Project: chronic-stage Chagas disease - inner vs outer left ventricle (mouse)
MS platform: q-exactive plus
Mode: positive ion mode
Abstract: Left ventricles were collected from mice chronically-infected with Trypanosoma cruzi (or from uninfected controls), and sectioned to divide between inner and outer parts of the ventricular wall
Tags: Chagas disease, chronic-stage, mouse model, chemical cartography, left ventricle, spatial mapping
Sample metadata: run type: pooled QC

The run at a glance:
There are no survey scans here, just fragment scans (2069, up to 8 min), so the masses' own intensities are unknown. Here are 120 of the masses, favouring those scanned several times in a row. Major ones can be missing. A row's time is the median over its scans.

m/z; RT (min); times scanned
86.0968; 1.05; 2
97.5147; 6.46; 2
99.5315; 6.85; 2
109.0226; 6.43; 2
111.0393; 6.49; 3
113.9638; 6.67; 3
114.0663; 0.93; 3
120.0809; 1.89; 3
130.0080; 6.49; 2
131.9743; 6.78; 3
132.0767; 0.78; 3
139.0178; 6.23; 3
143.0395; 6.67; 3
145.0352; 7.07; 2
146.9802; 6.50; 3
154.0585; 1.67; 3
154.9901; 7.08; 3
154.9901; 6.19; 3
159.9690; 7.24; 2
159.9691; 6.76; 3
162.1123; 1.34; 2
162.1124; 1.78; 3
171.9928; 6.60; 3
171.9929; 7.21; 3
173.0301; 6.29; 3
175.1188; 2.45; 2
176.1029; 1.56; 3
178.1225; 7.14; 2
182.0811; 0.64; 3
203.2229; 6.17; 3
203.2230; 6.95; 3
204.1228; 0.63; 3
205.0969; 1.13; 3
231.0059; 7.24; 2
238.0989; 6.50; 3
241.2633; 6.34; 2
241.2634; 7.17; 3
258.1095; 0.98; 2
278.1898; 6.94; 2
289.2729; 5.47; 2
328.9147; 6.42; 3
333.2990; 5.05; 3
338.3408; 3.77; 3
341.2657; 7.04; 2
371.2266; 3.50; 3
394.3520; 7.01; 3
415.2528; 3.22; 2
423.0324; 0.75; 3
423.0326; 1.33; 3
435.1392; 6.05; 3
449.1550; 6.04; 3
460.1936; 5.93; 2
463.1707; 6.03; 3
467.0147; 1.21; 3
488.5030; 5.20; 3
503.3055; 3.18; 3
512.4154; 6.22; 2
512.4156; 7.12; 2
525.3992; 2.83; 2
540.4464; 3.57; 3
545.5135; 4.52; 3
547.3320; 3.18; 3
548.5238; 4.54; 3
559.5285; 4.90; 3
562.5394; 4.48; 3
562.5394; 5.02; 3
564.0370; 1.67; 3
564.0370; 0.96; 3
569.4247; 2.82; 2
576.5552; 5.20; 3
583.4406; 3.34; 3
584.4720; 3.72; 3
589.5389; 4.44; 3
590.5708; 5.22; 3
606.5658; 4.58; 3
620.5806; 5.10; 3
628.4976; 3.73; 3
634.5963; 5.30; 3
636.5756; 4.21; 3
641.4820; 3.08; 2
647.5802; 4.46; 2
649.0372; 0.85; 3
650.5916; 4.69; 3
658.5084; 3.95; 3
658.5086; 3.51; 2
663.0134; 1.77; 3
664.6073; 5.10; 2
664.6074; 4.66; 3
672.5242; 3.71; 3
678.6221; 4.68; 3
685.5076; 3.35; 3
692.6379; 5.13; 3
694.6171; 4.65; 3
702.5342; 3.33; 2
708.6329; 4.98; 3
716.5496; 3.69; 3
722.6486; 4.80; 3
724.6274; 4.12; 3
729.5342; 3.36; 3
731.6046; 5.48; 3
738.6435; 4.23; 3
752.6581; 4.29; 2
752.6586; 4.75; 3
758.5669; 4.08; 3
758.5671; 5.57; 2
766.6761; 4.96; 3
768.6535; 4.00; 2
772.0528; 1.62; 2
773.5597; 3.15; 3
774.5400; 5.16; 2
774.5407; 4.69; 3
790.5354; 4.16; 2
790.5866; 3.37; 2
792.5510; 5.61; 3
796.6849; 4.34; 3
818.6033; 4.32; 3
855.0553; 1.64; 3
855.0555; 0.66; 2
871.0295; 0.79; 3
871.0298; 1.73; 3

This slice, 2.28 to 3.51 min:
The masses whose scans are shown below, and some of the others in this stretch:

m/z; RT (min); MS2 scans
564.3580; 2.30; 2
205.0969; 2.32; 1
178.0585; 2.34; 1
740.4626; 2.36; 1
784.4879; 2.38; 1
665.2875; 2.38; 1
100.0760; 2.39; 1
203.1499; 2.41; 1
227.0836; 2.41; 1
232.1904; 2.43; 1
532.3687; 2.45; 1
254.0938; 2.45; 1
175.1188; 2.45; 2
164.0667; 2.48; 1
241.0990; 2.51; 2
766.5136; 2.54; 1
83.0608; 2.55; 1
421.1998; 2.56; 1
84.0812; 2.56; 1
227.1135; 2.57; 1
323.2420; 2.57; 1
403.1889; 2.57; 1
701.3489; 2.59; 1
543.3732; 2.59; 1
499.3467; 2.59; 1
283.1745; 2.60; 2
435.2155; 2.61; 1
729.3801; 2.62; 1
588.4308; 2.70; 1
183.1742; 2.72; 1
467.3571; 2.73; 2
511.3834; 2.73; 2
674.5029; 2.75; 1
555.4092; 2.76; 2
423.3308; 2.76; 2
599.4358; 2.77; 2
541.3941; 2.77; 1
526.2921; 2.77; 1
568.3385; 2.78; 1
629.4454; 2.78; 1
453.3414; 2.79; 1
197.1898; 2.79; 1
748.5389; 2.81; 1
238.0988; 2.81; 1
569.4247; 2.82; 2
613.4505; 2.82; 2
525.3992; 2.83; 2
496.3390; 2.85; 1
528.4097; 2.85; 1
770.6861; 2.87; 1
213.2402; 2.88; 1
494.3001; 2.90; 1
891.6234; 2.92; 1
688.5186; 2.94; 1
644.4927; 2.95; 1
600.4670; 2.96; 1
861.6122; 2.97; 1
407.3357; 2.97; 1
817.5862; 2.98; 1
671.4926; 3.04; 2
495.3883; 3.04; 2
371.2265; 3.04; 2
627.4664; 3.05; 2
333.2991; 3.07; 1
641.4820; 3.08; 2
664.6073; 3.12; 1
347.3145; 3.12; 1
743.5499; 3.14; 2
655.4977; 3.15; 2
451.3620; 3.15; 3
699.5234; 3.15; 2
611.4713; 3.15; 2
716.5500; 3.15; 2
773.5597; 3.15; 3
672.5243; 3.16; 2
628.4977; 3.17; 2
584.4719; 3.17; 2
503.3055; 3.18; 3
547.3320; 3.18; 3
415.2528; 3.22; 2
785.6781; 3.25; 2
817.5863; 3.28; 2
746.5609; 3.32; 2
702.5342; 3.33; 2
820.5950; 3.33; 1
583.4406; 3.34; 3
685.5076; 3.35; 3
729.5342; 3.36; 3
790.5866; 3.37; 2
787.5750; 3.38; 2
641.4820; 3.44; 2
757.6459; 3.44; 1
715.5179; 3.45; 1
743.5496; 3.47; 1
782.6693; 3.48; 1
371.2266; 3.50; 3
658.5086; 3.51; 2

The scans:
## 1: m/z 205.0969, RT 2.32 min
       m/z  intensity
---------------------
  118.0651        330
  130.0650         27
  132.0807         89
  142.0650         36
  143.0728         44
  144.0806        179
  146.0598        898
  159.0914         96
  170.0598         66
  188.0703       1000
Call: C11H12N2O2, seen as [M+H]+. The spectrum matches Tryptophan, NC(Cc1c[nH]c2ccccc12)C(=O)O (MSI level 2).
Annotated peaks: 188.0703 = C11H10NO2+; 170.0598 = C11H8NO+; 159.0914 = C10H11N2+ tryptophan immonium; 146.0598 = C9H8NO+; 144.0806 = C10H10N+; 142.0650 = C10H8N+; 132.0807 = C9H10N+; 130.0650 = C9H8N+ indolylmethyl (quinolinium); 118.0651 = C8H8N+

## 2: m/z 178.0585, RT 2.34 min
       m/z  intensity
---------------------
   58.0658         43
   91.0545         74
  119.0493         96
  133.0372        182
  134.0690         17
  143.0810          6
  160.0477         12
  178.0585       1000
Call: Likely histidine, NC(Cc1c[nH]cn1)C(=O)O (C6H9N3O2, [M+Na]+).
Annotated peaks: 178.0585 = C6H9N3NaO2+ precursor; 160.0477 = C6H7N3NaO+; 134.0690 = C5H9N3Na+; 133.0372 = C5H6N2NaO+; 58.0658 = C3H8N+
Structure candidates for C6H9N3O2 [M+Na]+, most likely first: histidine, NC(Cc1c[nH]cn1)C(=O)O, p=0.85; NC(Cc1cn2n1C2)C(=O)O, p=0.03; other, p=0.12

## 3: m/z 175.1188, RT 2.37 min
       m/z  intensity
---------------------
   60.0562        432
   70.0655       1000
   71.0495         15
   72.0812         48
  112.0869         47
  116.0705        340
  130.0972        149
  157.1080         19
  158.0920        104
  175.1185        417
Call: Neutral formula C6H14N4O2 ([M+H]+); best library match Arginine, SMILES N=C(N)NCCCC(N)C(=O)O.
Annotated peaks: 175.1185 = C6H15N4O2+ precursor; 158.0920 = C6H12N3O2+; 130.0972 = C5H12N3O+; 116.0705 = C5H10NO2+; 112.0869 = C5H10N3+; 72.0812 = C4H10N+; 71.0495 = C4H7O+; 70.0655 = C4H8N+

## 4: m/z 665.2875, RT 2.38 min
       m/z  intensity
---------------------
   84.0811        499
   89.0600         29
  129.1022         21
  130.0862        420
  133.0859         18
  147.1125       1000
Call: Small ions: 147.1125 C6H15N2O2+, 84.0811 C5H10N+. Often a marker: 84.0811 (lysine or pipecolate immonium); isomers are possible. Formula: undetermined. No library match.

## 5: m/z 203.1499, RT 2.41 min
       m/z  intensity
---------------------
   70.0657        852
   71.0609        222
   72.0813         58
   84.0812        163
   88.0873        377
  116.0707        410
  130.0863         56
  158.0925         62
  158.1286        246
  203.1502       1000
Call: Tentatively Symmetric dimethylarginine, CN=C(NC)NCCCC(N)C(=O)O (C8H18N4O2, [M+H]+). Class: Carboxylic acids and derivatives.
Annotated peaks: 203.1502 = C8H19N4O2+ precursor; 158.1286 = C7H16N3O+; 158.0925 = C6H12N3O2+; 130.0863 = C6H12NO2+; 116.0707 = C5H10NO2+; 88.0873 = C3H10N3+; 84.0812 = C5H10N+; 72.0813 = C4H10N+; 71.0609 = C3H7N2+; 70.0657 = C4H8N+
Structure candidates for C8H18N4O2 [M+H]+, most likely first: Symmetric dimethylarginine, CN=C(NC)NCCCC(N)C(=O)O, p=0.52; N,N-dimethylarginine, [H]N=C(NCCCC(N)C(=O)O)N(C)C, p=0.12; other, p=0.36

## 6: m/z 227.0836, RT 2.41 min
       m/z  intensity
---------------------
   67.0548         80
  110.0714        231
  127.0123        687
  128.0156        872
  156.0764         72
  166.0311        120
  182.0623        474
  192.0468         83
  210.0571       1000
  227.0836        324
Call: Probably not a sample metabolite as such: iron adduct ion, FeC9H19N2O+.

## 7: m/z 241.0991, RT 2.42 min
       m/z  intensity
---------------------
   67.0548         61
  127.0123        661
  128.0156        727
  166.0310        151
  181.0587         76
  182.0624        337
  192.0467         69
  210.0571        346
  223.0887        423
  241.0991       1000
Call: Probably not a sample metabolite as such: iron adduct ion, FeC10H21N2O+.

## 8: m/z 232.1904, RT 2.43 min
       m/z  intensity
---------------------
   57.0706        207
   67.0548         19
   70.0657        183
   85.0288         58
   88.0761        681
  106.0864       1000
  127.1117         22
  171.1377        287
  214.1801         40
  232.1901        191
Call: Likely N,N-bis(2-hydroxyethyl)octanamide, CCCCCCCC(=O)N(CCO)CCO (C12H25NO3, [M+H]+).
Annotated peaks: 232.1901 = C12H26NO3+ precursor; 171.1377 = C10H19O2+; 106.0864 = C4H12NO2+; 88.0761 = C4H10NO+; 85.0288 = C4H5O2+; 70.0657 = C4H8N+; 57.0706 = C4H9+
Structure candidates for C12H25NO3 [M+H]+, most likely first: N,N-bis(2-hydroxyethyl)octanamide, CCCCCCCC(=O)N(CCO)CCO, p=0.77; other, p=0.23

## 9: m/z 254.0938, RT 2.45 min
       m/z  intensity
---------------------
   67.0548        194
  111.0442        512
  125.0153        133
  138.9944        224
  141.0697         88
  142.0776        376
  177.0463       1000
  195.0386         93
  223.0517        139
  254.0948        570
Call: Best ion formula, uncertain: C13H17ClNO2+.
Annotated peaks: 254.0948 = C13H17ClNO2+ precursor; 223.0517 = C12H12ClO2+; 177.0463 = C11H10Cl+; 142.0776 = C11H10+•; 141.0697 = C11H9+; 138.9944 = C7H4ClO+; 125.0153 = C7H6Cl+; 111.0442 = C6H7O2+; 67.0548 = C5H7+

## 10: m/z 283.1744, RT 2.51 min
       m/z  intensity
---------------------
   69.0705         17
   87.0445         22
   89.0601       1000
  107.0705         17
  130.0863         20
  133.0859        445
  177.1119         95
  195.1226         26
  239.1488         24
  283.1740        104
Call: [M+H]+, C12H26O7, OCCOCCOCCOCCOCCOCCO, Hexaethylene glycol [level 2].
Annotated peaks: 283.1740 = C12H27O7+ precursor; 239.1488 = C10H23O6+; 195.1226 = C8H19O5+; 89.0601 = C4H9O2+; 87.0445 = C4H7O2+

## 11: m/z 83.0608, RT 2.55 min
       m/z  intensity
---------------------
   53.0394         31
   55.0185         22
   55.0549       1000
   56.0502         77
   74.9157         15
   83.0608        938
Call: C4H7N2+; most likely C4H6N2 as [M+H]+. No structure assigned.

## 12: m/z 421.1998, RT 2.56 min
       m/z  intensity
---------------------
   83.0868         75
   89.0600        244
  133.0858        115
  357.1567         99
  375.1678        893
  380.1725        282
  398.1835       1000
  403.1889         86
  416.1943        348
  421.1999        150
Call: Small ions: 89.0600 C4H9O2+. Often a marker: 89.0600 (polyethylene glycol unit); isomers are possible. Formula: undetermined. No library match.

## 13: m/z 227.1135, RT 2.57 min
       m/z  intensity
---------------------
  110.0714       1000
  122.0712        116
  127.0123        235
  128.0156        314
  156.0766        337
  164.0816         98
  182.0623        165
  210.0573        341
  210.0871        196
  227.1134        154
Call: Tentatively Carnosine, NCCC(=O)NC(Cc1cnc[nH]1)C(=O)O (C9H14N4O3, [M+H]+).
Annotated peaks: 227.1134 = C9H15N4O3+ precursor; 210.0871 = C9H12N3O3+; 164.0816 = C8H10N3O+; 156.0766 = C6H10N3O2+; 122.0712 = C6H8N3+; 110.0714 = C5H8N3+
Structure candidates for C9H14N4O3 [M+H]+, most likely first: Carnosine, NCCC(=O)NC(Cc1cnc[nH]1)C(=O)O, p=0.53; other, p=0.47

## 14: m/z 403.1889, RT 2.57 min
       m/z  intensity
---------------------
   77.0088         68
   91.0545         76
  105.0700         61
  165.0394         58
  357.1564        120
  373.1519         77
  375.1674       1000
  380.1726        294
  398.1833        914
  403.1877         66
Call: Small ions: 105.0700 C8H9+, 91.0545 C7H7+. Formula: undetermined. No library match.

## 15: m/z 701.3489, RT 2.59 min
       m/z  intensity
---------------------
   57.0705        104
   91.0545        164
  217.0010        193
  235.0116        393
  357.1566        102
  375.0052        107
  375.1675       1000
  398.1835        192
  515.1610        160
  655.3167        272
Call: Small ions: 91.0545 C7H7+, 57.0705 C4H9+. Often a marker: 91.0545 (benzyl or tropylium); isomers are possible. Formula: undetermined. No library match.

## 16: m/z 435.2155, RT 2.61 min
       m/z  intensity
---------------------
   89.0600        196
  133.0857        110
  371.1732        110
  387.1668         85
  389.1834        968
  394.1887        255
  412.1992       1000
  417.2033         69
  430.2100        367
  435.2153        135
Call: Small ions: 89.0600 C4H9O2+. Often a marker: 89.0600 (polyethylene glycol unit); isomers are possible. Formula: undetermined. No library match.

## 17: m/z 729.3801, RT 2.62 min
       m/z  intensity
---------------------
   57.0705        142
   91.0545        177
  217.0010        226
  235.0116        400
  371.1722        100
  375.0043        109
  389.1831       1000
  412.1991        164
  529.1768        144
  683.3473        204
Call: Small ions: 91.0545 C7H7+, 57.0705 C4H9+. Often a marker: 91.0545 (benzyl or tropylium); isomers are possible. Formula: undetermined. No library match.

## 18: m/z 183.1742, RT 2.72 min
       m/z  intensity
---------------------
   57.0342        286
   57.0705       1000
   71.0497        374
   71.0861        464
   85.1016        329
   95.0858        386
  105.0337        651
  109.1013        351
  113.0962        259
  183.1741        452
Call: Ion formula C12H23O+; adduct and structure open.
Annotated peaks: 183.1741 = C12H23O+ precursor; 113.0962 = C7H13O+; 109.1013 = C8H13+; 95.0858 = C7H11+; 85.1016 = C6H13+; 71.0861 = C5H11+; 71.0497 = C4H7O+; 57.0705 = C4H9+; 57.0342 = C3H5O+

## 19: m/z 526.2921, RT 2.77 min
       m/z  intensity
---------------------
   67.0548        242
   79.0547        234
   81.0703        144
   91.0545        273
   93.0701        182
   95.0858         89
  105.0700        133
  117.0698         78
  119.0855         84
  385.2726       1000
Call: Fragments are those of a lysophosphatidylethanolamine. Mass fits LPE 22:6, C27H44NO7P, as [M+H]+.
Annotated peaks: 119.0855 = C9H11+; 117.0698 = C9H9+; 105.0700 = C8H9+; 95.0858 = C7H11+; 93.0701 = C7H9+; 91.0545 = C7H7+; 81.0703 = C6H9+; 79.0547 = C6H7+; 67.0548 = C5H7+

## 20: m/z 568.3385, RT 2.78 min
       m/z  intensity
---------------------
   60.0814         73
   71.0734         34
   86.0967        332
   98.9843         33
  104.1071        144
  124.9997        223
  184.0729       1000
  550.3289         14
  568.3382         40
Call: Fragments are those of a lysophosphatidylcholine. Mass fits LPC 22:6, C30H50NO7P, as [M+H]+.
Annotated peaks: 568.3382 = C30H51NO7P+ precursor; 184.0729 = C5H15NO4P+; 124.9997 = C2H6O4P+; 104.1071 = C5H14NO+; 86.0967 = C5H12N+; 60.0814 = C3H10N+

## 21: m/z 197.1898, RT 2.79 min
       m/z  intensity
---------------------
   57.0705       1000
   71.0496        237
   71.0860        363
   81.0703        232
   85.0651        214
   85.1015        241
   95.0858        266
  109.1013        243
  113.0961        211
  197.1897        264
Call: Ion formula C13H25O+; adduct and structure open.
Annotated peaks: 197.1897 = C13H25O+ precursor; 113.0961 = C7H13O+; 109.1013 = C8H13+; 95.0858 = C7H11+; 85.1015 = C6H13+; 85.0651 = C5H9O+; 81.0703 = C6H9+; 71.0860 = C5H11+; 71.0496 = C4H7O+; 57.0705 = C4H9+

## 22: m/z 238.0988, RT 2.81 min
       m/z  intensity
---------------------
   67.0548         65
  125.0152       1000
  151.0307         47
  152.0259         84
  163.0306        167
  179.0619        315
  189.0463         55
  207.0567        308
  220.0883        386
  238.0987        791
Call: Ketamine, C13H16ClNO, [M+H]+, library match (level 2). SMILES Clc1ccccc1C1(NC)CCCCC1=O.
Annotated peaks: 238.0987 = C13H17ClNO+ precursor; 220.0883 = C13H15ClN+; 207.0567 = C12H12ClO+; 189.0463 = C12H10Cl+; 179.0619 = C11H12Cl+; 163.0306 = C10H8Cl+; 152.0259 = C8H7ClN+; 151.0307 = C9H8Cl+; 125.0152 = C7H6Cl+ chlorobenzyl; 67.0548 = C5H7+

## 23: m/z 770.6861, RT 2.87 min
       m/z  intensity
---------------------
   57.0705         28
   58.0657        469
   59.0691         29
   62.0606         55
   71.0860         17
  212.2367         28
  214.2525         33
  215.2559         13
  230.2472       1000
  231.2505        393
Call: C46H92NO7+; most likely C46H92NO7 as [M]+. No structure assigned.
Annotated peaks: 230.2472 = C14H32NO+; 62.0606 = C2H8NO+; 58.0657 = C3H8N+

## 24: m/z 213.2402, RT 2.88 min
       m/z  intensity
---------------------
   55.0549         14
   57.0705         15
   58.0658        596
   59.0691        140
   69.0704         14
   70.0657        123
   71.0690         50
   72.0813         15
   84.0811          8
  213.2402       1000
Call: Ion formula C14H30N+; adduct and structure open. The selected precursor is its M+1 isotope peak.

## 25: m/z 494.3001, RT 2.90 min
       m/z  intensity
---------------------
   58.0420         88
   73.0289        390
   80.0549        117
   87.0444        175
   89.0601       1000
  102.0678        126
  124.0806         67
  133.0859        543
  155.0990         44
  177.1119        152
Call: Small ions: 89.0601 C4H9O2+, 87.0444 C4H7O2+, 73.0289 C3H5O2+. Often a marker: 89.0601 (polyethylene glycol unit); isomers are possible. Formula: undetermined. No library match.

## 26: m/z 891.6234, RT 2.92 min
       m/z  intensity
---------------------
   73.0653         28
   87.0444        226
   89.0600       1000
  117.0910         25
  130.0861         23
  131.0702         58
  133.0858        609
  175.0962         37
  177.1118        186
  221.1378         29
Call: Best ion formula, uncertain: C44H91O17+. Another ion of the same compound would help confirm this.
Annotated peaks: 131.0702 = C6H11O3+; 89.0600 = C4H9O2+; 87.0444 = C4H7O2+

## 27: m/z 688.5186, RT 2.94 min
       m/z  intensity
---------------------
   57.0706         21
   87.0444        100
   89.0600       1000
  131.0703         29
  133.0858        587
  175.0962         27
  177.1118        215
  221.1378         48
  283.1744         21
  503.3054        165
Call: Level 3: related to the [M+NH4]+ ion of Polidocanol, CCCCCCCCCCCCOCCOCCOCCOCCOCCOCCOCCOCCOCCO, with +C4H8O2 (+88.0524 Da). (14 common, 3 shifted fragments) That gives C34H70O12 ([M+NH4]+). The link is tentative.
Annotated peaks: 503.3054 = C22H47O12+; 283.1744 = C12H27O7+; 221.1378 = C10H21O5+; 175.0962 = C8H15O4+; 131.0703 = C6H11O3+; 89.0600 = C4H9O2+; 87.0444 = C4H7O2+; 57.0706 = C4H9+

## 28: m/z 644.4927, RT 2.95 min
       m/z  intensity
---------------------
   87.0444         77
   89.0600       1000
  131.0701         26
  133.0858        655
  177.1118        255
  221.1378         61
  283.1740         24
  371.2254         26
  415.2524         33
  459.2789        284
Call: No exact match. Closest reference: Polidocanol, CCCCCCCCCCCCOCCOCCOCCOCCOCCOCCOCCOCCOCCO ([M+NH4]+ 600.4681), shifted by +44.0262 (+C2H4O). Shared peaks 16, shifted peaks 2. That gives C32H66O11 ([M+NH4]+). The formula is firmer than the structure.
Annotated peaks: 459.2789 = C20H43O11+; 415.2524 = C18H39O10+; 221.1378 = C10H21O5+; 131.0701 = C6H11O3+; 89.0600 = C4H9O2+; 87.0444 = C4H7O2+

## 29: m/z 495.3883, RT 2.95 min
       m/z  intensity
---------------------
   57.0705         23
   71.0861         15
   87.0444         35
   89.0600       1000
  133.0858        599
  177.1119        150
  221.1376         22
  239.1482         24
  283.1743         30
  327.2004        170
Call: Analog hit: Laureth-5 | CCCCCCCCCCCCOCCOCCOCCOCCOCCO | [M+H]+ | delta +88.0524 | +C4H8O2. (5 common, 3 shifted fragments) So [M+H]+ of C26H54O8. The link is tentative.
Annotated peaks: 327.2004 = C14H31O8+; 283.1743 = C12H27O7+; 239.1482 = C10H23O6+; 221.1376 = C10H21O5+; 89.0600 = C4H9O2+; 71.0861 = C5H11+; 57.0705 = C4H9+

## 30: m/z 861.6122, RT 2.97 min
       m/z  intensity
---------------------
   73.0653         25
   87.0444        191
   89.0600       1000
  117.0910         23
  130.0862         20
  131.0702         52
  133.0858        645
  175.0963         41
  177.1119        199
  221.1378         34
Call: [M+H]+ of C43H88O16; a weak lead is CCCCCCCCCCCCCOCCOCCOCCOCCOCCOCCOCCOCCOCCOCCOCCOCCOCCOCCOCCO or something close to it. Class: Organooxygen compounds.
Annotated peaks: 175.0963 = C8H15O4+; 131.0702 = C6H11O3+; 89.0600 = C4H9O2+; 87.0444 = C4H7O2+

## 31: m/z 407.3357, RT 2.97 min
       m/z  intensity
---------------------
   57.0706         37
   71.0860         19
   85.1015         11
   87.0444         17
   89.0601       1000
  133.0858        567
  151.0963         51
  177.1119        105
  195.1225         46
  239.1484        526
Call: Putatively Laureth-5 (C22H46O6, [M+H]+): CCCCCCCCCCCCOCCOCCOCCOCCOCCO Chain, branch and double-bond positions are not determined.
Annotated peaks: 239.1484 = C10H23O6+; 195.1225 = C8H19O5+; 151.0963 = C6H15O4+; 85.1015 = C6H13+; 71.0860 = C5H11+; 57.0706 = C4H9+

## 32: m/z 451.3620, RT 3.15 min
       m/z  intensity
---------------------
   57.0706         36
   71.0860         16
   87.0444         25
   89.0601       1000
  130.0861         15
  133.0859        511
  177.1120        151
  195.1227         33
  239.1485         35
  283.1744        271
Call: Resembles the [M+H]+ spectrum of Laureth-5 (CCCCCCCCCCCCOCCOCCOCCOCCOCCO, m/z 407.3367); the precursor differs by +C2H4O. 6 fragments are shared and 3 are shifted. Formula C24H50O7, [M+H]+. The scaffold is a hypothesis.
Annotated peaks: 283.1744 = C12H27O7+; 239.1485 = C10H23O6+; 195.1227 = C8H19O5+; 71.0860 = C5H11+; 57.0706 = C4H9+

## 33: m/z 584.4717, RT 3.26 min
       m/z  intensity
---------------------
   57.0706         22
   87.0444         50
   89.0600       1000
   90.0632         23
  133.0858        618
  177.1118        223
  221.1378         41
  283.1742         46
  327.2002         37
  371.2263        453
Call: [M+NH4]+ of C30H62O9; a weak lead is CCCCCCCCCCCCCCOCCOCCOCCOCCOCCOCCOCCOCCO or something close to it.
Annotated peaks: 371.2263 = C16H35O9+; 283.1742 = C12H27O7+; 221.1378 = C10H21O5+; 89.0600 = C4H9O2+; 87.0444 = C4H7O2+

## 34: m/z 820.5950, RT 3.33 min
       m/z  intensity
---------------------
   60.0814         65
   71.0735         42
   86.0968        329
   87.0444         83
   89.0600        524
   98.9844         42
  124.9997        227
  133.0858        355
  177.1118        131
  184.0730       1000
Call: Small ions: 89.0600 C4H9O2+, 87.0444 C4H7O2+, 86.0968 C5H12N+, 60.0814 C3H10N+. Often a marker: 89.0600 (polyethylene glycol unit); isomers are possible. Formula: undetermined. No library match.

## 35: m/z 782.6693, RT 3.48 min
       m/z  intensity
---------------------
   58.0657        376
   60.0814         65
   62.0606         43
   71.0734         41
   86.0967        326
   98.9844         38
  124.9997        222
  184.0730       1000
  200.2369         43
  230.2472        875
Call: Small ions: 86.0967 C5H12N+, 60.0814 C3H10N+, 58.0657 C3H8N+. Formula: undetermined. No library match.

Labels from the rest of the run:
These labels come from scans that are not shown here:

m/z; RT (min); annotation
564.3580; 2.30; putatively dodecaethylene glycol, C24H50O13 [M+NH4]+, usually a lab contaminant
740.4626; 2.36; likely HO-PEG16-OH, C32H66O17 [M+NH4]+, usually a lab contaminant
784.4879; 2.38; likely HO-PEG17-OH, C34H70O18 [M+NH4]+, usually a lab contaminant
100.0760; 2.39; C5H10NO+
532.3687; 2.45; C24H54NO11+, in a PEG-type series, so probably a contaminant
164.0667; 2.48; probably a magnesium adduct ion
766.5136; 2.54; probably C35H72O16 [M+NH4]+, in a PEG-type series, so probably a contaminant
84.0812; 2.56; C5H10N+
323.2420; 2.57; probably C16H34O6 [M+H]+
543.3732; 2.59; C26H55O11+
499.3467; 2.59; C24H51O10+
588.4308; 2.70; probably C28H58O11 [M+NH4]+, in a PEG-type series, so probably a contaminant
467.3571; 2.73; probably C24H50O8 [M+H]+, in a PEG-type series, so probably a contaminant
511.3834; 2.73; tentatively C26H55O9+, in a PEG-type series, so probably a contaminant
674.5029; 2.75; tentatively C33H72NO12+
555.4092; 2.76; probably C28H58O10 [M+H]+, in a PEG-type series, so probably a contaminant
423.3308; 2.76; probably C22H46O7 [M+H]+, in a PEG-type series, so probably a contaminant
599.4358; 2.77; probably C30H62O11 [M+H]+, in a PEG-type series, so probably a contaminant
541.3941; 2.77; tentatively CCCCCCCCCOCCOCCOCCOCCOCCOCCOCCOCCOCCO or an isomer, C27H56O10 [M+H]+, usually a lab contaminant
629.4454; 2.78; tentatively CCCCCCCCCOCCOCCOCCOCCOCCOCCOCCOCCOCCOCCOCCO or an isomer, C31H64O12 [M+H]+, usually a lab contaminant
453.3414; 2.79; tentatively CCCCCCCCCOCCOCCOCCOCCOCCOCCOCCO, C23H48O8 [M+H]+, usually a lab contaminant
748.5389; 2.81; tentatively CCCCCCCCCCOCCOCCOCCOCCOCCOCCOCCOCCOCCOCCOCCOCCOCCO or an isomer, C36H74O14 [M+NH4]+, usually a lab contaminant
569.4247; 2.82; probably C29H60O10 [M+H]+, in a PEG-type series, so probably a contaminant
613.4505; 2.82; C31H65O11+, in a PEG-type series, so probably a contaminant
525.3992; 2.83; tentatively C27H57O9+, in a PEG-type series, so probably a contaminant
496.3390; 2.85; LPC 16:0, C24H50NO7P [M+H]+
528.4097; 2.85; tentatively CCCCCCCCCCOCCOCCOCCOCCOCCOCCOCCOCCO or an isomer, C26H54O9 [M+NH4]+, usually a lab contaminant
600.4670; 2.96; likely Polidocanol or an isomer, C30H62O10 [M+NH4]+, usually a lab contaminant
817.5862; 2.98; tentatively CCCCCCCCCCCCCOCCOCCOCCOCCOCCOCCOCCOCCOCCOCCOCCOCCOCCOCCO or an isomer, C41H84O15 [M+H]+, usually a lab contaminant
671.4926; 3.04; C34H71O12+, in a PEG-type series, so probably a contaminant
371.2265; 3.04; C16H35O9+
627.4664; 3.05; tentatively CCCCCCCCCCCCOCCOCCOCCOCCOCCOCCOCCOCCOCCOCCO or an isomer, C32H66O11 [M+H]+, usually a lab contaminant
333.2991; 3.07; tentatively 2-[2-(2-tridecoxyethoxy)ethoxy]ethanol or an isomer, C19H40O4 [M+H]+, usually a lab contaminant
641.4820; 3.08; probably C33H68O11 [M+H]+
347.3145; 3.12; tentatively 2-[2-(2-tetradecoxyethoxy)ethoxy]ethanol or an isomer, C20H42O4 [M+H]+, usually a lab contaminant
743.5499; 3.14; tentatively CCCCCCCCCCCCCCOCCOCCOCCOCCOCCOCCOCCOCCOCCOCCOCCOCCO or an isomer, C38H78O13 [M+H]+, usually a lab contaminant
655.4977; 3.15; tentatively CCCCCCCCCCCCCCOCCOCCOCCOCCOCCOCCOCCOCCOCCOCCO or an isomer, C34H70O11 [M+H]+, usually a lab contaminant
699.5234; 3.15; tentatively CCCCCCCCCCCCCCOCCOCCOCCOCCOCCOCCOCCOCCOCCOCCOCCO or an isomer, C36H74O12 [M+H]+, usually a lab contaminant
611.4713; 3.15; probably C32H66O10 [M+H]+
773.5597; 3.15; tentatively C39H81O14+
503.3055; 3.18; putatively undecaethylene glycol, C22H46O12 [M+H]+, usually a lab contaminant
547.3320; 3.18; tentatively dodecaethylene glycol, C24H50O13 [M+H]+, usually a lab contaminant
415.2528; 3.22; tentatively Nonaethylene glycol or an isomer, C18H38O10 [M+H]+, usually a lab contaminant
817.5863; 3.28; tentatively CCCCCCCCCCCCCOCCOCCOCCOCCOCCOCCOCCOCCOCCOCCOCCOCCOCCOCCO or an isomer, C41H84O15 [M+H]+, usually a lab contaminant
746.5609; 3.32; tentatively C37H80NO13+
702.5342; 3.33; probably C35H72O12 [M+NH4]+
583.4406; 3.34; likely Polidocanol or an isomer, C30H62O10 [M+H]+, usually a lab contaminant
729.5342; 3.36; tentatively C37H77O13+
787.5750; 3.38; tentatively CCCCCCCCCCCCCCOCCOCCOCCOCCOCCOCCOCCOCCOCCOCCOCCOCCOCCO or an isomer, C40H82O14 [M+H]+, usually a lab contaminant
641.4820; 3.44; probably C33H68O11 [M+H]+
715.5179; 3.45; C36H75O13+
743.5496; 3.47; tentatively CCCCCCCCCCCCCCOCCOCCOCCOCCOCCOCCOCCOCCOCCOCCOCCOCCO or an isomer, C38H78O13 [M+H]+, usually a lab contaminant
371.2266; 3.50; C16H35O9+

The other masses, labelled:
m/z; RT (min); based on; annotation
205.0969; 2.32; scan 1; putatively Tryptophan, C11H12N2O2 [M+H]+
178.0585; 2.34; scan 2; likely histidine, C6H9N3O2 [M+Na]+
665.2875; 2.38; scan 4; unknown
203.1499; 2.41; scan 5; tentatively Symmetric dimethylarginine, C8H18N4O2 [M+H]+
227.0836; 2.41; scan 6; probably an iron adduct ion
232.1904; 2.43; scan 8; likely N,N-bis(2-hydroxyethyl)octanamide, C12H25NO3 [M+H]+, usually a lab contaminant
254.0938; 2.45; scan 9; tentatively C13H17ClNO2+
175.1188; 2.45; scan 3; putatively Arginine, C6H14N4O2 [M+H]+
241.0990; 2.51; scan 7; probably an iron adduct ion
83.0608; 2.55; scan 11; probably C4H6N2 [M+H]+
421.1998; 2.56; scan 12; unknown
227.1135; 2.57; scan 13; tentatively Carnosine, C9H14N4O3 [M+H]+
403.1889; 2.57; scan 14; unknown
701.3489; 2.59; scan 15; unknown
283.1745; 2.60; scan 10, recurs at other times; putatively Hexaethylene glycol, C12H26O7 [M+H]+, usually a lab contaminant (perhaps background, or a peak's tail)
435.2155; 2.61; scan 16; unknown
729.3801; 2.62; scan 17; unknown
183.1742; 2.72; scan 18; C12H23O+
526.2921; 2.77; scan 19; LPE 22:6, C27H44NO7P [M+H]+
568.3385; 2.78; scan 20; LPC 22:6, C30H50NO7P [M+H]+
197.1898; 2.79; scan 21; C13H25O+
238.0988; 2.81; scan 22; putatively Ketamine, C13H16ClNO [M+H]+
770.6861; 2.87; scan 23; probably C46H92NO7 [M]+
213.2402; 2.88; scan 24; perhaps an isotope peak of C14H30N+
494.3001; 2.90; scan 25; unknown
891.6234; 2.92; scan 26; tentatively C44H91O17+, in a PEG-type series, so probably a contaminant
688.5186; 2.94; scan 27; probably C34H70O12 [M+NH4]+
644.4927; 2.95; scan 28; probably C32H66O11 [M+NH4]+
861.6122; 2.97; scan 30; tentatively CCCCCCCCCCCCCOCCOCCOCCOCCOCCOCCOCCOCCOCCOCCOCCOCCOCCOCCOCCO or an isomer, C43H88O16 [M+H]+, usually a lab contaminant
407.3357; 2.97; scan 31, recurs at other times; putatively Laureth-5 or an isomer, C22H46O6 [M+H]+, usually a lab contaminant (perhaps background, or a peak's tail)
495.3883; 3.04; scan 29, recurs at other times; probably C26H54O8 [M+H]+ (perhaps background, or a peak's tail)
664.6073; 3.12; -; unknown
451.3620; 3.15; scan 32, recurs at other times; probably C24H50O7 [M+H]+ (perhaps background, or a peak's tail)
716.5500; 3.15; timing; probably [M+NH4]+ of the molecule that gives 699.5234 (C36H74O12), usually a lab contaminant
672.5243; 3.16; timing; probably [M+NH4]+ of the molecule that gives 655.4977 (C34H70O11), usually a lab contaminant
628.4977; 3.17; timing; probably [M+NH4]+ of the molecule that gives 611.4713 (C32H66O10)
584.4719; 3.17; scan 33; tentatively CCCCCCCCCCCCCCOCCOCCOCCOCCOCCOCCOCCOCCO or an isomer, C30H62O9 [M+NH4]+, usually a lab contaminant
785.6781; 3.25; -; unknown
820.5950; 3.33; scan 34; unknown
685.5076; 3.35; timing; probably [M+H]+ of the molecule that gives 702.5342 (C35H72O12)
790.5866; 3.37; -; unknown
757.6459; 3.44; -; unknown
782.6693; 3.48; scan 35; unknown
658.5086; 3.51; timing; probably [M+NH4]+ of the molecule that gives 641.4820 (C33H68O11)

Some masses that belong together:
- At 3.15 min, 2 masses probably come from one molecule, tentatively CCCCCCCCCCCCCCOCCOCCOCCOCCOCCOCCOCCOCCOCCOCCO or an isomer (C34H70O11), usually a lab contaminant: 655.4977 [M+H]+ and 672.5243 [M+NH4]+.
- At 3.15 min, 2 masses probably come from one molecule, tentatively CCCCCCCCCCCCCCOCCOCCOCCOCCOCCOCCOCCOCCOCCOCCOCCO or an isomer (C36H74O12), usually a lab contaminant: 699.5234 [M+H]+ and 716.5500 [M+NH4]+.
- At 3.15 min, 2 masses probably come from one molecule, C32H66O10: 611.4713 [M+H]+ and 628.4977 [M+NH4]+.
- At 3.33 min, 2 masses probably come from one molecule, C35H72O12: 702.5342 [M+NH4]+ and 685.5076 [M+H]+.
- At 3.44 min, 2 masses probably come from one molecule, C33H68O11: 641.4820 [M+H]+ and 658.5086 [M+NH4]+.